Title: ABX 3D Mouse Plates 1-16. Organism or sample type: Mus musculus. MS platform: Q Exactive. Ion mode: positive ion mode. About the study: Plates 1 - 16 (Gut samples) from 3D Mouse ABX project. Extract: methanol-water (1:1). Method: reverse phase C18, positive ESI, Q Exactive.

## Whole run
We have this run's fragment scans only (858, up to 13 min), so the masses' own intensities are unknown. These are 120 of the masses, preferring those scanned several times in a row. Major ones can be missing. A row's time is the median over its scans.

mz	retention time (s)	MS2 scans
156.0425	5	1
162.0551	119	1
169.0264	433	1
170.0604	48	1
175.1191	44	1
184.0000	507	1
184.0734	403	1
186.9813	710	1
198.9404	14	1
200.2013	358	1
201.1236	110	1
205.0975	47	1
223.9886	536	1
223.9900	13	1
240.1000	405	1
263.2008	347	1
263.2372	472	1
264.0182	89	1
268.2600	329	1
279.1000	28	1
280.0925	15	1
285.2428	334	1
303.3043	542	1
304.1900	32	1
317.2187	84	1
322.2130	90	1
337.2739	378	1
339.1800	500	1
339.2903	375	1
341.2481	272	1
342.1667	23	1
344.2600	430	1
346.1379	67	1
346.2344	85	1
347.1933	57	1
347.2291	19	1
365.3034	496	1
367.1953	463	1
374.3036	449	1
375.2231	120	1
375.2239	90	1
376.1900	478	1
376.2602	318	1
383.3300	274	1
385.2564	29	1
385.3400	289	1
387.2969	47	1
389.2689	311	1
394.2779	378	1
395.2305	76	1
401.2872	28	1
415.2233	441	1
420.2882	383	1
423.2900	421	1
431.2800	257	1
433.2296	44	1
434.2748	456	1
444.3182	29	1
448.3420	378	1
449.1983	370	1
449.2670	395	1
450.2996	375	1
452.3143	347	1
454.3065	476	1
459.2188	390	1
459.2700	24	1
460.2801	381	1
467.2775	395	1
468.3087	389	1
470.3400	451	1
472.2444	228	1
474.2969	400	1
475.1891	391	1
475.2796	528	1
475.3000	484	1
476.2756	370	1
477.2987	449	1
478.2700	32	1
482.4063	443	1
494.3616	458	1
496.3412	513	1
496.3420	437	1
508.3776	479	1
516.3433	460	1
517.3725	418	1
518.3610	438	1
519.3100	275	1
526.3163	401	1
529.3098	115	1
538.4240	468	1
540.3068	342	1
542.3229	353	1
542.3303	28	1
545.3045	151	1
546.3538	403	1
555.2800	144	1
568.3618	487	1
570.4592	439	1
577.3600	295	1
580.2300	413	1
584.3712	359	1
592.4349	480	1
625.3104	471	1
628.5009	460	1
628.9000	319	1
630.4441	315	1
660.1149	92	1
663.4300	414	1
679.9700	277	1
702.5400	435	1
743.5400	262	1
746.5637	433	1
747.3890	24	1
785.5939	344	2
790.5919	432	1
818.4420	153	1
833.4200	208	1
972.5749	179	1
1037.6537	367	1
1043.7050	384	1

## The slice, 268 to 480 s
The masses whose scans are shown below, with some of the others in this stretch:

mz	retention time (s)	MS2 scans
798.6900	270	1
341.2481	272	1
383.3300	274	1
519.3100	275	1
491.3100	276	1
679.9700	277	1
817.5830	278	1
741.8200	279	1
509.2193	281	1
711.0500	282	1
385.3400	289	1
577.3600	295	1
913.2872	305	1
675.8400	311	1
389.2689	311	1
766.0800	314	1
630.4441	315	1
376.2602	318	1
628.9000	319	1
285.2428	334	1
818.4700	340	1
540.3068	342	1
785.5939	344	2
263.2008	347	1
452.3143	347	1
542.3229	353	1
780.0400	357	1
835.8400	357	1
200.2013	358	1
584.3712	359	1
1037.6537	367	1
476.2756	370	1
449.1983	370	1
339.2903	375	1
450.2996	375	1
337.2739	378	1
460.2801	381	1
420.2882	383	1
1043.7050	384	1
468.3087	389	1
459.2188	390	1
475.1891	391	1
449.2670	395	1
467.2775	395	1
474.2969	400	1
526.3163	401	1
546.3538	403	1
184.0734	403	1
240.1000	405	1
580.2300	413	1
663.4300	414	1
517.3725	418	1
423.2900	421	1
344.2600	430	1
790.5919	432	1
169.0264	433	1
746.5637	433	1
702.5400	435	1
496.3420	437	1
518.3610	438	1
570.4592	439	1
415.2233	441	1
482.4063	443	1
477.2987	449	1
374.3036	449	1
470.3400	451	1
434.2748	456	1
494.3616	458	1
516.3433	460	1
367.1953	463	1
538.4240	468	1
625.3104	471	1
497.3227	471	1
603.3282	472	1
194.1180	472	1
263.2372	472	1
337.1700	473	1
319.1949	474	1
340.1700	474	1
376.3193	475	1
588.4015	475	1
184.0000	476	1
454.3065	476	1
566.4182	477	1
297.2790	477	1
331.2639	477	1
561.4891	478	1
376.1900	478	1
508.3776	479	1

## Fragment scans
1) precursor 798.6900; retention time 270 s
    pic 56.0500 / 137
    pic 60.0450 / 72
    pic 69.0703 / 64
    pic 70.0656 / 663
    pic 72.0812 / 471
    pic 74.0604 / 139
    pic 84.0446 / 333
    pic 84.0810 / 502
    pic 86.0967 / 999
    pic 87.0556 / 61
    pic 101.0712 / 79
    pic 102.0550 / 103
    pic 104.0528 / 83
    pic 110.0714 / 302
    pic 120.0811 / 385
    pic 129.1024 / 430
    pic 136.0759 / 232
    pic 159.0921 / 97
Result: By mass alone: 159.0921 C10H11N2+, 136.0759 C8H10NO+, 129.1024 C6H13N2O+, 120.0811 C8H10N+, 110.0714 C5H8N3+, 102.0550 C4H8NO2+, 101.0712 C4H9N2O+, 87.0556 C3H7N2O+, 86.0967 C5H12N+, 84.0810 C5H10N+, 84.0446 C4H6NO+, 74.0604 C3H8NO+, 72.0812 C4H10N+, 70.0656 C4H8N+, 69.0703 C5H9+, 60.0450 C2H6NO+, 56.0500 C3H6N+.

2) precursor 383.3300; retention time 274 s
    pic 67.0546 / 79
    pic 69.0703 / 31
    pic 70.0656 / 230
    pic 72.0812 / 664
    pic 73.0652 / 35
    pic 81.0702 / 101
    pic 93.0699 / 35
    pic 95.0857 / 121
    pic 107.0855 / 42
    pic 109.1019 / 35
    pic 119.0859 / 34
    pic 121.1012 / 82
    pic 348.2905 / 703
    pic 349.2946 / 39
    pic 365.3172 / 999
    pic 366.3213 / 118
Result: By mass alone: 121.1012 C9H13+, 95.0857 C7H11+, 81.0702 C6H9+, 72.0812 C4H10N+, 70.0656 C4H8N+, 67.0546 C5H7+.

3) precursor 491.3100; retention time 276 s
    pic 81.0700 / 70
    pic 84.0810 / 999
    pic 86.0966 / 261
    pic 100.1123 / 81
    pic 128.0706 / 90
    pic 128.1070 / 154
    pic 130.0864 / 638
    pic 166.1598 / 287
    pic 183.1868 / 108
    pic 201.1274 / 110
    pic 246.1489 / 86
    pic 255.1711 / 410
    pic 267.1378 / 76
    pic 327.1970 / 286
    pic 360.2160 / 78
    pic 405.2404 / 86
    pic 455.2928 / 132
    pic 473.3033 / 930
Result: Tentative composition C27H43N2O6+. (p = 0.77).
Peak formulas, by exact mass:
81.0700 C6H9+
84.0810 C5H10N+
86.0966 C5H12N+
100.1123 C6H14N+
128.0706 C6H10NO2+
128.1070 C7H14NO+
130.0864 C6H12NO2+
166.1598 C11H20N+
183.1868 C11H23N2+
201.1274 C14H17O+
246.1489 C15H20NO2+
255.1711 C13H23N2O3+
267.1378 C18H19O2+
327.1970 C21H27O3+ (C6H16N2O3 lost)
405.2404 C22H33N2O5+ (C5H10O lost)
455.2928 C27H39N2O4+ (2 H2O lost)
473.3033 C27H41N2O5+ (H2O lost)

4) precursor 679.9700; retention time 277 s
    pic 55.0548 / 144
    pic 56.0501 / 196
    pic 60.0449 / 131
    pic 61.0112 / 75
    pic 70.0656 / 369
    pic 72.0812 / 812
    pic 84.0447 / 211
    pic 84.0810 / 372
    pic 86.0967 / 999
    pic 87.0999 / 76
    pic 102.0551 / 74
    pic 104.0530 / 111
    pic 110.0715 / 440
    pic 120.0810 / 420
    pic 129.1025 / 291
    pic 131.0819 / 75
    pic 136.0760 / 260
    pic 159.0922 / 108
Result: By mass alone: 159.0922 C10H11N2+, 136.0760 C8H10NO+, 131.0819 C5H11N2O2+, 129.1025 C6H13N2O+, 120.0810 C8H10N+, 110.0715 C5H8N3+, 102.0551 C4H8NO2+, 86.0967 C5H12N+, 84.0810 C5H10N+, 84.0447 C4H6NO+, 72.0812 C4H10N+, 70.0656 C4H8N+, 60.0449 C2H6NO+, 56.0501 C3H6N+, 55.0548 C4H7+.

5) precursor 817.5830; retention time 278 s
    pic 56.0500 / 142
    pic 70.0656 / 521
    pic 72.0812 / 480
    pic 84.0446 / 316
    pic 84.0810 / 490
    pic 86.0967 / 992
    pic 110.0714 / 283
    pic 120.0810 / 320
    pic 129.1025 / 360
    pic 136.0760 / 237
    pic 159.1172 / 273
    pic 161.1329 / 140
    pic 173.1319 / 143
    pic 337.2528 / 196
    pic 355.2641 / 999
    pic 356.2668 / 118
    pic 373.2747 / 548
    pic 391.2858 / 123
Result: By mass alone: 161.1329 C12H17+, 159.1172 C12H15+, 136.0760 C8H10NO+, 129.1025 C6H13N2O+, 120.0810 C8H10N+, 110.0714 C5H8N3+, 86.0967 C5H12N+, 84.0810 C5H10N+, 84.0446 C4H6NO+, 72.0812 C4H10N+, 70.0656 C4H8N+, 56.0500 C3H6N+.

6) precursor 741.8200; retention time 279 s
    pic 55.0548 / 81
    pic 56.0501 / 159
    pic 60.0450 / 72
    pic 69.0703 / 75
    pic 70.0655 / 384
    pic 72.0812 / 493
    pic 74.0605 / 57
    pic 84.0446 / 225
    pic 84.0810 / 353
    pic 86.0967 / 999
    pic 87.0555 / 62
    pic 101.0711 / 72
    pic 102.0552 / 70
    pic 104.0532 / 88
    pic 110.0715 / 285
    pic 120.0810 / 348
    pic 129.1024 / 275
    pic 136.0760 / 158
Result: By mass alone: 136.0760 C8H10NO+, 129.1024 C6H13N2O+, 120.0810 C8H10N+, 110.0715 C5H8N3+, 102.0552 C4H8NO2+, 101.0711 C4H9N2O+, 87.0555 C3H7N2O+, 86.0967 C5H12N+, 84.0810 C5H10N+, 84.0446 C4H6NO+, 74.0605 C3H8NO+, 72.0812 C4H10N+, 70.0655 C4H8N+, 69.0703 C5H9+, 60.0450 C2H6NO+, 56.0501 C3H6N+, 55.0548 C4H7+.

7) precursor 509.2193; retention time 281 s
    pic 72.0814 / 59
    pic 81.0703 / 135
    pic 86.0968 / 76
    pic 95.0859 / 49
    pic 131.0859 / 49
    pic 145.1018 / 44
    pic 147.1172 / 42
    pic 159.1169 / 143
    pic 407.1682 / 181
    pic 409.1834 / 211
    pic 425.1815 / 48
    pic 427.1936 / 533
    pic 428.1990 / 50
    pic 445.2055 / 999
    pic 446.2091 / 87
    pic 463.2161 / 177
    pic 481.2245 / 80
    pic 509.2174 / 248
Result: By mass alone: 159.1169 C12H15+, 86.0968 C5H12N+, 81.0703 C6H9+, 72.0814 C4H10N+.

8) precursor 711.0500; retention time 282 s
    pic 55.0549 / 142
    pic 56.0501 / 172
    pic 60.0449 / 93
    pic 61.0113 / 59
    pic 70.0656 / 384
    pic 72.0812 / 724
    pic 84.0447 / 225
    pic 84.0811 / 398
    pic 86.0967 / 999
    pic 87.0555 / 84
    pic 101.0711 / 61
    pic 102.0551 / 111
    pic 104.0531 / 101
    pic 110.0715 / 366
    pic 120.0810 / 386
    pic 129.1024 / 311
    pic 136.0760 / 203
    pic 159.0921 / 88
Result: By mass alone: 159.0921 C10H11N2+, 136.0760 C8H10NO+, 129.1024 C6H13N2O+, 120.0810 C8H10N+, 110.0715 C5H8N3+, 102.0551 C4H8NO2+, 101.0711 C4H9N2O+, 87.0555 C3H7N2O+, 86.0967 C5H12N+, 84.0811 C5H10N+, 84.0447 C4H6NO+, 72.0812 C4H10N+, 70.0656 C4H8N+, 60.0449 C2H6NO+, 56.0501 C3H6N+, 55.0549 C4H7+.

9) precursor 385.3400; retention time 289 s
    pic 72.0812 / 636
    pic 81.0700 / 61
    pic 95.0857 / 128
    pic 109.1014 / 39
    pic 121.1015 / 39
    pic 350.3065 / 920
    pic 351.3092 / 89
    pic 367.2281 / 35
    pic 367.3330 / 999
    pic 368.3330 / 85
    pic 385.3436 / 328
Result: By mass alone: 95.0857 C7H11+, 81.0700 C6H9+, 72.0812 C4H10N+.

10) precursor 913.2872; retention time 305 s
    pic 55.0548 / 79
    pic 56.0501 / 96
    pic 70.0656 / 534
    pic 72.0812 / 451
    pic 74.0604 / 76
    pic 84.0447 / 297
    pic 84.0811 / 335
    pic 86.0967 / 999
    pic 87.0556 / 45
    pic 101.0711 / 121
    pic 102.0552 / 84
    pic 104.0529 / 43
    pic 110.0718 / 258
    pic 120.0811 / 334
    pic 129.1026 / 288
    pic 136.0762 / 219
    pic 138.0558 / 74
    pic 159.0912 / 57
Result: By mass alone: 138.0558 C7H8NO2+, 136.0762 C8H10NO+, 129.1026 C6H13N2O+, 120.0811 C8H10N+, 102.0552 C4H8NO2+, 101.0711 C4H9N2O+, 86.0967 C5H12N+, 84.0811 C5H10N+, 84.0447 C4H6NO+, 74.0604 C3H8NO+, 72.0812 C4H10N+, 70.0656 C4H8N+, 56.0501 C3H6N+, 55.0548 C4H7+.

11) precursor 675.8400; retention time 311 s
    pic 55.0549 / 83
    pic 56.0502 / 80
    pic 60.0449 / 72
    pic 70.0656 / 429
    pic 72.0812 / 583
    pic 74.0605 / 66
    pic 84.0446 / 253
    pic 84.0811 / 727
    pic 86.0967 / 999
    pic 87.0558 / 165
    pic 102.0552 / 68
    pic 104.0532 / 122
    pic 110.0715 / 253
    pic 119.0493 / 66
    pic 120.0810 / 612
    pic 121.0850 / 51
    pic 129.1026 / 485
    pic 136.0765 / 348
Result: By mass alone: 136.0765 C8H10NO+, 129.1026 C6H13N2O+, 120.0810 C8H10N+, 110.0715 C5H8N3+, 102.0552 C4H8NO2+, 87.0558 C3H7N2O+, 86.0967 C5H12N+, 84.0811 C5H10N+, 84.0446 C4H6NO+, 74.0605 C3H8NO+, 72.0812 C4H10N+, 70.0656 C4H8N+, 60.0449 C2H6NO+, 56.0502 C3H6N+, 55.0549 C4H7+.

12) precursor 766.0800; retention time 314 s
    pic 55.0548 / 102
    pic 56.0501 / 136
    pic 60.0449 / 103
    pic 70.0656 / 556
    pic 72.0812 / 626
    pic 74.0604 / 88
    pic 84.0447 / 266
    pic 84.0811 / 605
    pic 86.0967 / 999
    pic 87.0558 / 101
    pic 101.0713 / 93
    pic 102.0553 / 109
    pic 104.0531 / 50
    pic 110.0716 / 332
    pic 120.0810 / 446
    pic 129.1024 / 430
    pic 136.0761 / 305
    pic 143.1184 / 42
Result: By mass alone: 136.0761 C8H10NO+, 129.1024 C6H13N2O+, 120.0810 C8H10N+, 110.0716 C5H8N3+, 102.0553 C4H8NO2+, 101.0713 C4H9N2O+, 87.0558 C3H7N2O+, 86.0967 C5H12N+, 84.0811 C5H10N+, 84.0447 C4H6NO+, 74.0604 C3H8NO+, 72.0812 C4H10N+, 70.0656 C4H8N+, 60.0449 C2H6NO+, 56.0501 C3H6N+, 55.0548 C4H7+.

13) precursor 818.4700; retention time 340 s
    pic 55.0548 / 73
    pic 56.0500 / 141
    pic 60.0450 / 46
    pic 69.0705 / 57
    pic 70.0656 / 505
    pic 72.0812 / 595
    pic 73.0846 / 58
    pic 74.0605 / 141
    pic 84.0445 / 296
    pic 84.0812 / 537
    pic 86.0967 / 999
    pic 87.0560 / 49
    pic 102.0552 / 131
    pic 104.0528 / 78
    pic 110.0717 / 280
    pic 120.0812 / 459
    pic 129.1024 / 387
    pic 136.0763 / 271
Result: By mass alone: 136.0763 C8H10NO+, 129.1024 C6H13N2O+, 120.0812 C8H10N+, 110.0717 C5H8N3+, 102.0552 C4H8NO2+, 86.0967 C5H12N+, 84.0812 C5H10N+, 84.0445 C4H6NO+, 74.0605 C3H8NO+, 72.0812 C4H10N+, 70.0656 C4H8N+, 69.0705 C5H9+, 56.0500 C3H6N+, 55.0548 C4H7+.

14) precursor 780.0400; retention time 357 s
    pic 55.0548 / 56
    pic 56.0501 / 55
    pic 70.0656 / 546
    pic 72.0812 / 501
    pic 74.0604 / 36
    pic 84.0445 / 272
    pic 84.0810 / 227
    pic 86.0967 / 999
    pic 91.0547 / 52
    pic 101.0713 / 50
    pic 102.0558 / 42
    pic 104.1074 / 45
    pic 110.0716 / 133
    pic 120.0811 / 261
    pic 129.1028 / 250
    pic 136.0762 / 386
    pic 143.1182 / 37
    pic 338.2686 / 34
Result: By mass alone: 136.0762 C8H10NO+, 129.1028 C6H13N2O+, 120.0811 C8H10N+, 110.0716 C5H8N3+, 91.0547 C7H7+, 86.0967 C5H12N+, 84.0810 C5H10N+, 84.0445 C4H6NO+, 72.0812 C4H10N+, 70.0656 C4H8N+, 56.0501 C3H6N+, 55.0548 C4H7+.

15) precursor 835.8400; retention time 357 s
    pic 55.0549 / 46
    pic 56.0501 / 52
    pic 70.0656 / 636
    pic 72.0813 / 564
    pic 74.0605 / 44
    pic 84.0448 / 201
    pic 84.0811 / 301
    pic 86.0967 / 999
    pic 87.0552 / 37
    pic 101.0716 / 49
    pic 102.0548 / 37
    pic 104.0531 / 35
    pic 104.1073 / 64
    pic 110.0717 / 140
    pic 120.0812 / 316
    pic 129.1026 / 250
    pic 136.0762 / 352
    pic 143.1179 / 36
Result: By mass alone: 136.0762 C8H10NO+, 129.1026 C6H13N2O+, 120.0812 C8H10N+, 110.0717 C5H8N3+, 104.1073 C5H14NO+, 86.0967 C5H12N+, 84.0811 C5H10N+, 84.0448 C4H6NO+, 72.0813 C4H10N+, 70.0656 C4H8N+, 56.0501 C3H6N+.

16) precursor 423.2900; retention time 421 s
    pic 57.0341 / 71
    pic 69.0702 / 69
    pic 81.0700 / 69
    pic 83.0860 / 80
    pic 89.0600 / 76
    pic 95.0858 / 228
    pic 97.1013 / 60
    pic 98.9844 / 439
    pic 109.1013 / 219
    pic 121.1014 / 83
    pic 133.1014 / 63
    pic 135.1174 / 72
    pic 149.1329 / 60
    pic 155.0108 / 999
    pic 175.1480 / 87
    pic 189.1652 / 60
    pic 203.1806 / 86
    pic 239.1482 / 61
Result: A weak lead: LPA O-18:1, C21H43O6P, [M+H]+. (p = 0.57).
Peak formulas, by exact mass:
57.0341 C3H5O+
69.0702 C5H9+
81.0700 C6H9+
83.0860 C6H11+
95.0858 C7H11+
97.1013 C7H13+
98.9844 H4O4P+
109.1013 C8H13+
121.1014 C9H13+
133.1014 C10H13+
135.1174 C10H15+
149.1329 C11H17+
155.0108 C3H8O5P+
175.1480 C13H19+
189.1652 C14H21+
203.1806 C15H23+

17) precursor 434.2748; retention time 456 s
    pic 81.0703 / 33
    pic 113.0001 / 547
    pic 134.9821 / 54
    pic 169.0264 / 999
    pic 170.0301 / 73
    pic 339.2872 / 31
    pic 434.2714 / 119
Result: Tentative composition C21H40NO8+. The call may need more than this one scan. Much of the strong signal is not assigned to this ion.

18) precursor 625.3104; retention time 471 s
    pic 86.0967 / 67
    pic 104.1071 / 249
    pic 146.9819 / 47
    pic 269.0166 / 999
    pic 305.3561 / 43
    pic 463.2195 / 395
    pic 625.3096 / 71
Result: By mass alone: 104.1071 C5H14NO+, 86.0967 C5H12N+.

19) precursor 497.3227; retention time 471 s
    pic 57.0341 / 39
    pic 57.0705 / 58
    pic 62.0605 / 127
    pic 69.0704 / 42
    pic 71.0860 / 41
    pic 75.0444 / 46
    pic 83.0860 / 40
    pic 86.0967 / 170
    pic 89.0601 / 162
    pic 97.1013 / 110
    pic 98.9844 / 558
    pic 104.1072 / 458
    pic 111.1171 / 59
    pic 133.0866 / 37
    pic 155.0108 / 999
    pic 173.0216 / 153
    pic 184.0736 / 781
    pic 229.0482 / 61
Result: By mass alone: 111.1171 C8H15+, 104.1072 C5H14NO+, 97.1013 C7H13+, 89.0601 C4H9O2+, 86.0967 C5H12N+, 62.0605 C2H8NO+, 57.0705 C4H9+.

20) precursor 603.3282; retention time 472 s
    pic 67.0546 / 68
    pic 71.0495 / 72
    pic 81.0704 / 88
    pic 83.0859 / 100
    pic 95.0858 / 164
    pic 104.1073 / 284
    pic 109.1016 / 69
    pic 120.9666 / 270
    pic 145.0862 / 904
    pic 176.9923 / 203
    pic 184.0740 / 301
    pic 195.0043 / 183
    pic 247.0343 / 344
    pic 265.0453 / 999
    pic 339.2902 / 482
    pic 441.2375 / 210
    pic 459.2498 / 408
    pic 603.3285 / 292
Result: By mass alone: 145.0862 C7H13O3+, 109.1016 C8H13+, 104.1073 C5H14NO+, 95.0858 C7H11+, 83.0859 C6H11+, 81.0704 C6H9+, 71.0495 C4H7O+, 67.0546 C5H7+.

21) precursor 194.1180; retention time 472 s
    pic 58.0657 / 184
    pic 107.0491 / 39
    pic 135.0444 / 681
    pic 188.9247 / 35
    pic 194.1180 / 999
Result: Tentatively (4-carboxyphenyl)methyl-trimethylazanium, C[N+](C)(C)Cc1ccc(C(=O)O)cc1 (C11H16NO2, [M]+). (p = 0.58).
Structure candidates for C11H16NO2 [M]+, most likely first:
(4-carboxyphenyl)methyl-trimethylazanium, C[N+](C)(C)Cc1ccc(C(=O)O)cc1 58%
(3-carboxyphenyl)methyl-trimethylazanium, C[N+](C)(C)Cc1cccc(C(=O)O)c1 6%
other 36%
Peak formulas, by exact mass:
58.0657 C3H8N+ (C8H8O2 lost)
107.0491 C7H7O+ (C4H9NO lost)
135.0444 C8H7O2+ (C3H9N lost)
194.1180 precursor

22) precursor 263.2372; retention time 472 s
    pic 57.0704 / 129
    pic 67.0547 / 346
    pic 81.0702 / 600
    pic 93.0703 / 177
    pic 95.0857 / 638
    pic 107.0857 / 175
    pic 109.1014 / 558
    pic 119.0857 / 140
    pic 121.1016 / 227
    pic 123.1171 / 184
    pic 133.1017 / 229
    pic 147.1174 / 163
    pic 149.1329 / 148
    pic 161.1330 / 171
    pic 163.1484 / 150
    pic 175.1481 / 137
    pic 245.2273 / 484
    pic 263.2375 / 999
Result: Composition C18H31O+; not identified further. (p = 1.00). Class: Fatty Acyls.
Peak formulas, by exact mass:
57.0704 C4H9+
67.0547 C5H7+ (C13H24O lost)
81.0702 C6H9+ (C12H22O lost)
93.0703 C7H9+ (C11H22O lost)
95.0857 C7H11+ (C11H20O lost)
107.0857 C8H11+ (C10H20O lost)
109.1014 C8H13+ (C10H18O lost)
119.0857 C9H11+ (C9H20O lost)
121.1016 C9H13+ (C9H18O lost)
123.1171 C9H15+ (C9H16O lost)
133.1017 C10H13+ (C8H18O lost)
147.1174 C11H15+ (C7H16O lost)
149.1329 C11H17+ (C7H14O lost)
161.1330 C12H17+ (C6H14O lost)
163.1484 C12H19+ (C6H12O lost)
175.1481 C13H19+ (C5H12O lost)
245.2273 C18H29+ (H2O lost)
263.2375 precursor

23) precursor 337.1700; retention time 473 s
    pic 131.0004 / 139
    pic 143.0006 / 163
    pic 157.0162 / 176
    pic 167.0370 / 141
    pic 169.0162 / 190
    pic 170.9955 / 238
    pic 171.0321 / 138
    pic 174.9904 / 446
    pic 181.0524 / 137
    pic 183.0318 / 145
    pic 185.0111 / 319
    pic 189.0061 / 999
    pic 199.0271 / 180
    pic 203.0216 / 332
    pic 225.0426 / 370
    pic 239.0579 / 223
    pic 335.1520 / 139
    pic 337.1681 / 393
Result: Likely nickel adduct ion: NiC15H35O2S+. (p = 0.66)

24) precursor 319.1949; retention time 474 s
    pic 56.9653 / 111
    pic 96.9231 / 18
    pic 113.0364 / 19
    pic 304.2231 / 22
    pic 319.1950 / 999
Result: Likely calcium adduct ion: CaC18H31O2+. A better scan would help confirm this. (p = 0.74)

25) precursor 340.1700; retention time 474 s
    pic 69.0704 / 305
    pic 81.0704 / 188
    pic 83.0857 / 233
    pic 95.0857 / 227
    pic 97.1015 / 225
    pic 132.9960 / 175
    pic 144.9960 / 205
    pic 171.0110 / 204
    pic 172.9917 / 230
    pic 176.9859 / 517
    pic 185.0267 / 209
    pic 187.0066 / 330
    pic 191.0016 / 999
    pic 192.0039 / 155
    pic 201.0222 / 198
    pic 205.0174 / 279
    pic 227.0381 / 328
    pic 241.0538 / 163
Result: By mass alone: 97.1015 C7H13+, 95.0857 C7H11+, 83.0857 C6H11+, 81.0704 C6H9+, 69.0704 C5H9+.

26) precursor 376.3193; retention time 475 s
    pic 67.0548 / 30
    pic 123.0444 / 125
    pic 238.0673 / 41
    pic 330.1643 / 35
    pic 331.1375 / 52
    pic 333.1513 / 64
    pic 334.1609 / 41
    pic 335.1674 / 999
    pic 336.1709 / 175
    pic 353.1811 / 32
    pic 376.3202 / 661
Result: Composition C22H43NNaO2+; not identified further. This ion alone may not settle the call. Much of the strong signal is not assigned to this ion.

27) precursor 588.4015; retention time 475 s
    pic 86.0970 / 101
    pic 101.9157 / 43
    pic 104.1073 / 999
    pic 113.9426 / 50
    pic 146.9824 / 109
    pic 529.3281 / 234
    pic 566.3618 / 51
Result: A weak lead: LPC 21:0, C29H60NO7P, [M+Na]+. (p = 0.67).
Peak formulas, by exact mass:
86.0970 C5H12N+
104.1073 C5H14NO+
146.9824 C2H5NaO4P+
529.3281 C26H51NaO7P+ (C3H9N lost)

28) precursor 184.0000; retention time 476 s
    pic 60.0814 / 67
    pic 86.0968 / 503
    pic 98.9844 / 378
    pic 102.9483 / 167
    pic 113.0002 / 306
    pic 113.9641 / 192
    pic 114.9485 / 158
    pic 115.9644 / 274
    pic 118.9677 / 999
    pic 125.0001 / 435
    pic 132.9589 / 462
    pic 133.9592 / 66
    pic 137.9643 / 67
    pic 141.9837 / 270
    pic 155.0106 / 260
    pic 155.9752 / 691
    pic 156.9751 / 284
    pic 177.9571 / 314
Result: Reads as inorganic or metal-containing ion. (p = 0.80)

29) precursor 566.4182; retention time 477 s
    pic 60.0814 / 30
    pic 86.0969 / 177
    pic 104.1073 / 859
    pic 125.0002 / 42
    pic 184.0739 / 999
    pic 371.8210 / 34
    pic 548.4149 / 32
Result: Elutes with scan 27, and the two masses fit one molecule, C29H60NO7P, as [M+Na]+ there and [M+H]+ here. Fragments are those of a lysophosphatidylcholine. Mass fits LPC 21:0, C29H60NO7P, as [M+H]+. Branching and the place of the chain on the backbone are not determined.
Peak formulas, by exact mass:
86.0969 C5H12N+
104.1073 C5H14NO+
125.0002 C2H6O4P+
184.0739 C5H15NO4P+

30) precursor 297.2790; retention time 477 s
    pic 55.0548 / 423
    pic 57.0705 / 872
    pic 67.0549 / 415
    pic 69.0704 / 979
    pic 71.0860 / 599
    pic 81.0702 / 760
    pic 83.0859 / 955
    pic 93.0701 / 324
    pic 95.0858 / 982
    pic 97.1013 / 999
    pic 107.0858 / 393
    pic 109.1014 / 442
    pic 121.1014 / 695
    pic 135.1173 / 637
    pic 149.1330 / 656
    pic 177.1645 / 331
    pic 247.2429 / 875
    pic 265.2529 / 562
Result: A weak lead: FA 18:1 methyl ester, C19H36O2, [M+H]+. (p = 0.65).
Peak formulas, by exact mass:
55.0548 C4H7+
57.0705 C4H9+
67.0549 C5H7+
69.0704 C5H9+
71.0860 C5H11+
81.0702 C6H9+
83.0859 C6H11+
93.0701 C7H9+
95.0858 C7H11+
97.1013 C7H13+
107.0858 C8H11+
109.1014 C8H13+ (C11H24O2 lost)
121.1014 C9H13+
135.1173 C10H15+
149.1330 C11H17+
247.2429 C18H31+
265.2529 C18H33O+ (CH4O lost)

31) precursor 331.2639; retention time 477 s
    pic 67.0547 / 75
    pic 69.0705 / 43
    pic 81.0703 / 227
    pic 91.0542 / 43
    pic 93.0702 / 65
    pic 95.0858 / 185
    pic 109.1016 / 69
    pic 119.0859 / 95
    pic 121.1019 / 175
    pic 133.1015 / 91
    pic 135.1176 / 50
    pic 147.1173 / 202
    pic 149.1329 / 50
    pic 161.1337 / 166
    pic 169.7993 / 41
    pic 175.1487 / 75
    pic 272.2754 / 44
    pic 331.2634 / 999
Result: A weak lead: FA 22:4;O, C22H36O3, [M+H-H2O]+. (p = 0.78).
Peak formulas, by exact mass:
67.0547 C5H7+
69.0705 C5H9+
81.0703 C6H9+
91.0542 C7H7+
93.0702 C7H9+
95.0858 C7H11+
109.1016 C8H13+
119.0859 C9H11+
121.1019 C9H13+
133.1015 C10H13+ (C12H22O2 lost)
135.1176 C10H15+ (C12H20O2 lost)
147.1173 C11H15+ (C11H20O2 lost)
149.1329 C11H17+ (C11H18O2 lost)
161.1337 C12H17+ (C10H18O2 lost)
175.1487 C13H19+ (C9H16O2 lost)
331.2634 precursor

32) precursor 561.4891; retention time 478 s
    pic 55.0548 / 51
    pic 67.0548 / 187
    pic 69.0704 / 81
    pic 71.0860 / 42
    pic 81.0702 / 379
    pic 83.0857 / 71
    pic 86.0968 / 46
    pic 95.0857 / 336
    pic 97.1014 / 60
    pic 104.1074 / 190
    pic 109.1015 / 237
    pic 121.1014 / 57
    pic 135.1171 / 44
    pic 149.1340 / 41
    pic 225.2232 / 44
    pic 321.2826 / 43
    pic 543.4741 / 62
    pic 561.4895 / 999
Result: By mass alone: 135.1171 C10H15+, 121.1014 C9H13+, 109.1015 C8H13+, 104.1074 C5H14NO+, 97.1014 C7H13+, 95.0857 C7H11+, 86.0968 C5H12N+, 83.0857 C6H11+, 81.0702 C6H9+, 71.0860 C5H11+, 69.0704 C5H9+, 67.0548 C5H7+, 55.0548 C4H7+.

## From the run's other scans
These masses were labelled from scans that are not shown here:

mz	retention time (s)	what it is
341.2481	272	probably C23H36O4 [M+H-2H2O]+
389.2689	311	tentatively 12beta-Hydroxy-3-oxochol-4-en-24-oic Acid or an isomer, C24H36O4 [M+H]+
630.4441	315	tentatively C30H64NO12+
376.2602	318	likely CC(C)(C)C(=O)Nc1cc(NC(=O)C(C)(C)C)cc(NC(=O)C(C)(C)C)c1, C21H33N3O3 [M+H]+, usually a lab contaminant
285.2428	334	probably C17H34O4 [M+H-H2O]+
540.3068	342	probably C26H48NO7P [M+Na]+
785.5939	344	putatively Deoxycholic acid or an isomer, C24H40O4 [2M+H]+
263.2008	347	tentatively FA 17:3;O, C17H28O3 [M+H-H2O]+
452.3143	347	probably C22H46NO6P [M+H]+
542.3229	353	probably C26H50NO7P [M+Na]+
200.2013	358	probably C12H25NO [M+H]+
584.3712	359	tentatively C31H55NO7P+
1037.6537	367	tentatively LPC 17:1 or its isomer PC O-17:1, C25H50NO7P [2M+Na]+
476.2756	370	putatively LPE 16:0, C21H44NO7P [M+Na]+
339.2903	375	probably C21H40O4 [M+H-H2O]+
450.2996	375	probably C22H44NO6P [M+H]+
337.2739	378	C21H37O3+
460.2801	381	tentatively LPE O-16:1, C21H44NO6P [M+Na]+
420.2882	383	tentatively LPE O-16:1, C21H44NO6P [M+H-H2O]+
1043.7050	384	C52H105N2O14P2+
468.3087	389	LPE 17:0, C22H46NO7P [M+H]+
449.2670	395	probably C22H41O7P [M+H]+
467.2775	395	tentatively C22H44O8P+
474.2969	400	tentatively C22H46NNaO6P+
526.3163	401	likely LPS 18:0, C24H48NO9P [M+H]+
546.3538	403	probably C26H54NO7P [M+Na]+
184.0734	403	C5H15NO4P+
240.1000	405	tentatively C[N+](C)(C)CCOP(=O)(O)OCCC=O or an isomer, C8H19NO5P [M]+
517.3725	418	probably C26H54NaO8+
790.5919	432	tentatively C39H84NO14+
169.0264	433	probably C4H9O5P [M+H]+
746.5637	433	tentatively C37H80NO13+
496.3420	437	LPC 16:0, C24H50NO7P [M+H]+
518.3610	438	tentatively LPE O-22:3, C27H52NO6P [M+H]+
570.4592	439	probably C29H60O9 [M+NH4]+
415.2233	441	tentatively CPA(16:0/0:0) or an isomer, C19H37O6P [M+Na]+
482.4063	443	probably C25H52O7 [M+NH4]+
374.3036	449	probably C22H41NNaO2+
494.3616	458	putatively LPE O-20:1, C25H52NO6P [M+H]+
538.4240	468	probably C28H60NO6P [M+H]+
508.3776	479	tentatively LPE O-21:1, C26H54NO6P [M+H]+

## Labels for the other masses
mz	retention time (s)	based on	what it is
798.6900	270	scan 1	unassigned
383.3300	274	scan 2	unassigned
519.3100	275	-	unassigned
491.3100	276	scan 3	tentatively C27H43N2O6+
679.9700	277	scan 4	unassigned
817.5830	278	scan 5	unassigned
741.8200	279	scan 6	unassigned
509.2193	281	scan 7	unassigned
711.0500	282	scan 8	unassigned
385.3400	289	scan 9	unassigned
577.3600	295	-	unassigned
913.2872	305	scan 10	unassigned
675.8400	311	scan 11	unassigned
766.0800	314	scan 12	unassigned
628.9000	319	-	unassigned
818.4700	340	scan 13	unassigned
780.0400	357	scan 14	unassigned
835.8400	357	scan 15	unassigned
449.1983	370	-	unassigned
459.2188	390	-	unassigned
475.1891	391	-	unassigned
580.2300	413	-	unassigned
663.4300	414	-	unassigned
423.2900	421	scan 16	tentatively LPA O-18:1, C21H43O6P [M+H]+
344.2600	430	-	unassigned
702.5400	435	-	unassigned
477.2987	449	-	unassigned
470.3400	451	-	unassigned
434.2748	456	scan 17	tentatively C21H40NO8+ (the spectrum may be mixed)
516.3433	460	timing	probably [M+Na]+ of the molecule that gives 494.3616 (putatively LPE O-20:1)
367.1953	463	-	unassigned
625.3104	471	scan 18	unassigned
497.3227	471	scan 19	unassigned
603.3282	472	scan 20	unassigned
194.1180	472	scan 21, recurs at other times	tentatively (4-carboxyphenyl)methyl-trimethylazanium, C11H16NO2 [M]+, usually a lab contaminant (perhaps background, or a peak's tail)
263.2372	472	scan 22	C18H31O+
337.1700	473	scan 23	probably a nickel adduct ion
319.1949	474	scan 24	probably a calcium adduct ion
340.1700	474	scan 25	unassigned
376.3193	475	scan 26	probably C22H43NNaO2+ (the spectrum may be mixed)
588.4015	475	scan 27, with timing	probably [M+Na]+ of the molecule that gives 566.4182 (LPC 21:0)
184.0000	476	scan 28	probably an inorganic or metal-containing ion
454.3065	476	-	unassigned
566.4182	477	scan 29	LPC 21:0, C29H60NO7P [M+H]+
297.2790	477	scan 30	tentatively FA 18:1 methyl ester, C19H36O2 [M+H]+
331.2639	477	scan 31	tentatively FA 22:4;O, C22H36O3 [M+H-H2O]+
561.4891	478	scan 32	unassigned
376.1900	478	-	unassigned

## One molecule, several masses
- At 458 s, 2 masses probably come from one molecule, putatively LPE O-20:1 (C25H52NO6P): 494.3616 [M+H]+ and 516.3433 [M+Na]+.
- At 477 s, 2 masses probably come from one molecule, LPC 21:0 (C29H60NO7P): 566.4182 [M+H]+ and 588.4015 [M+Na]+.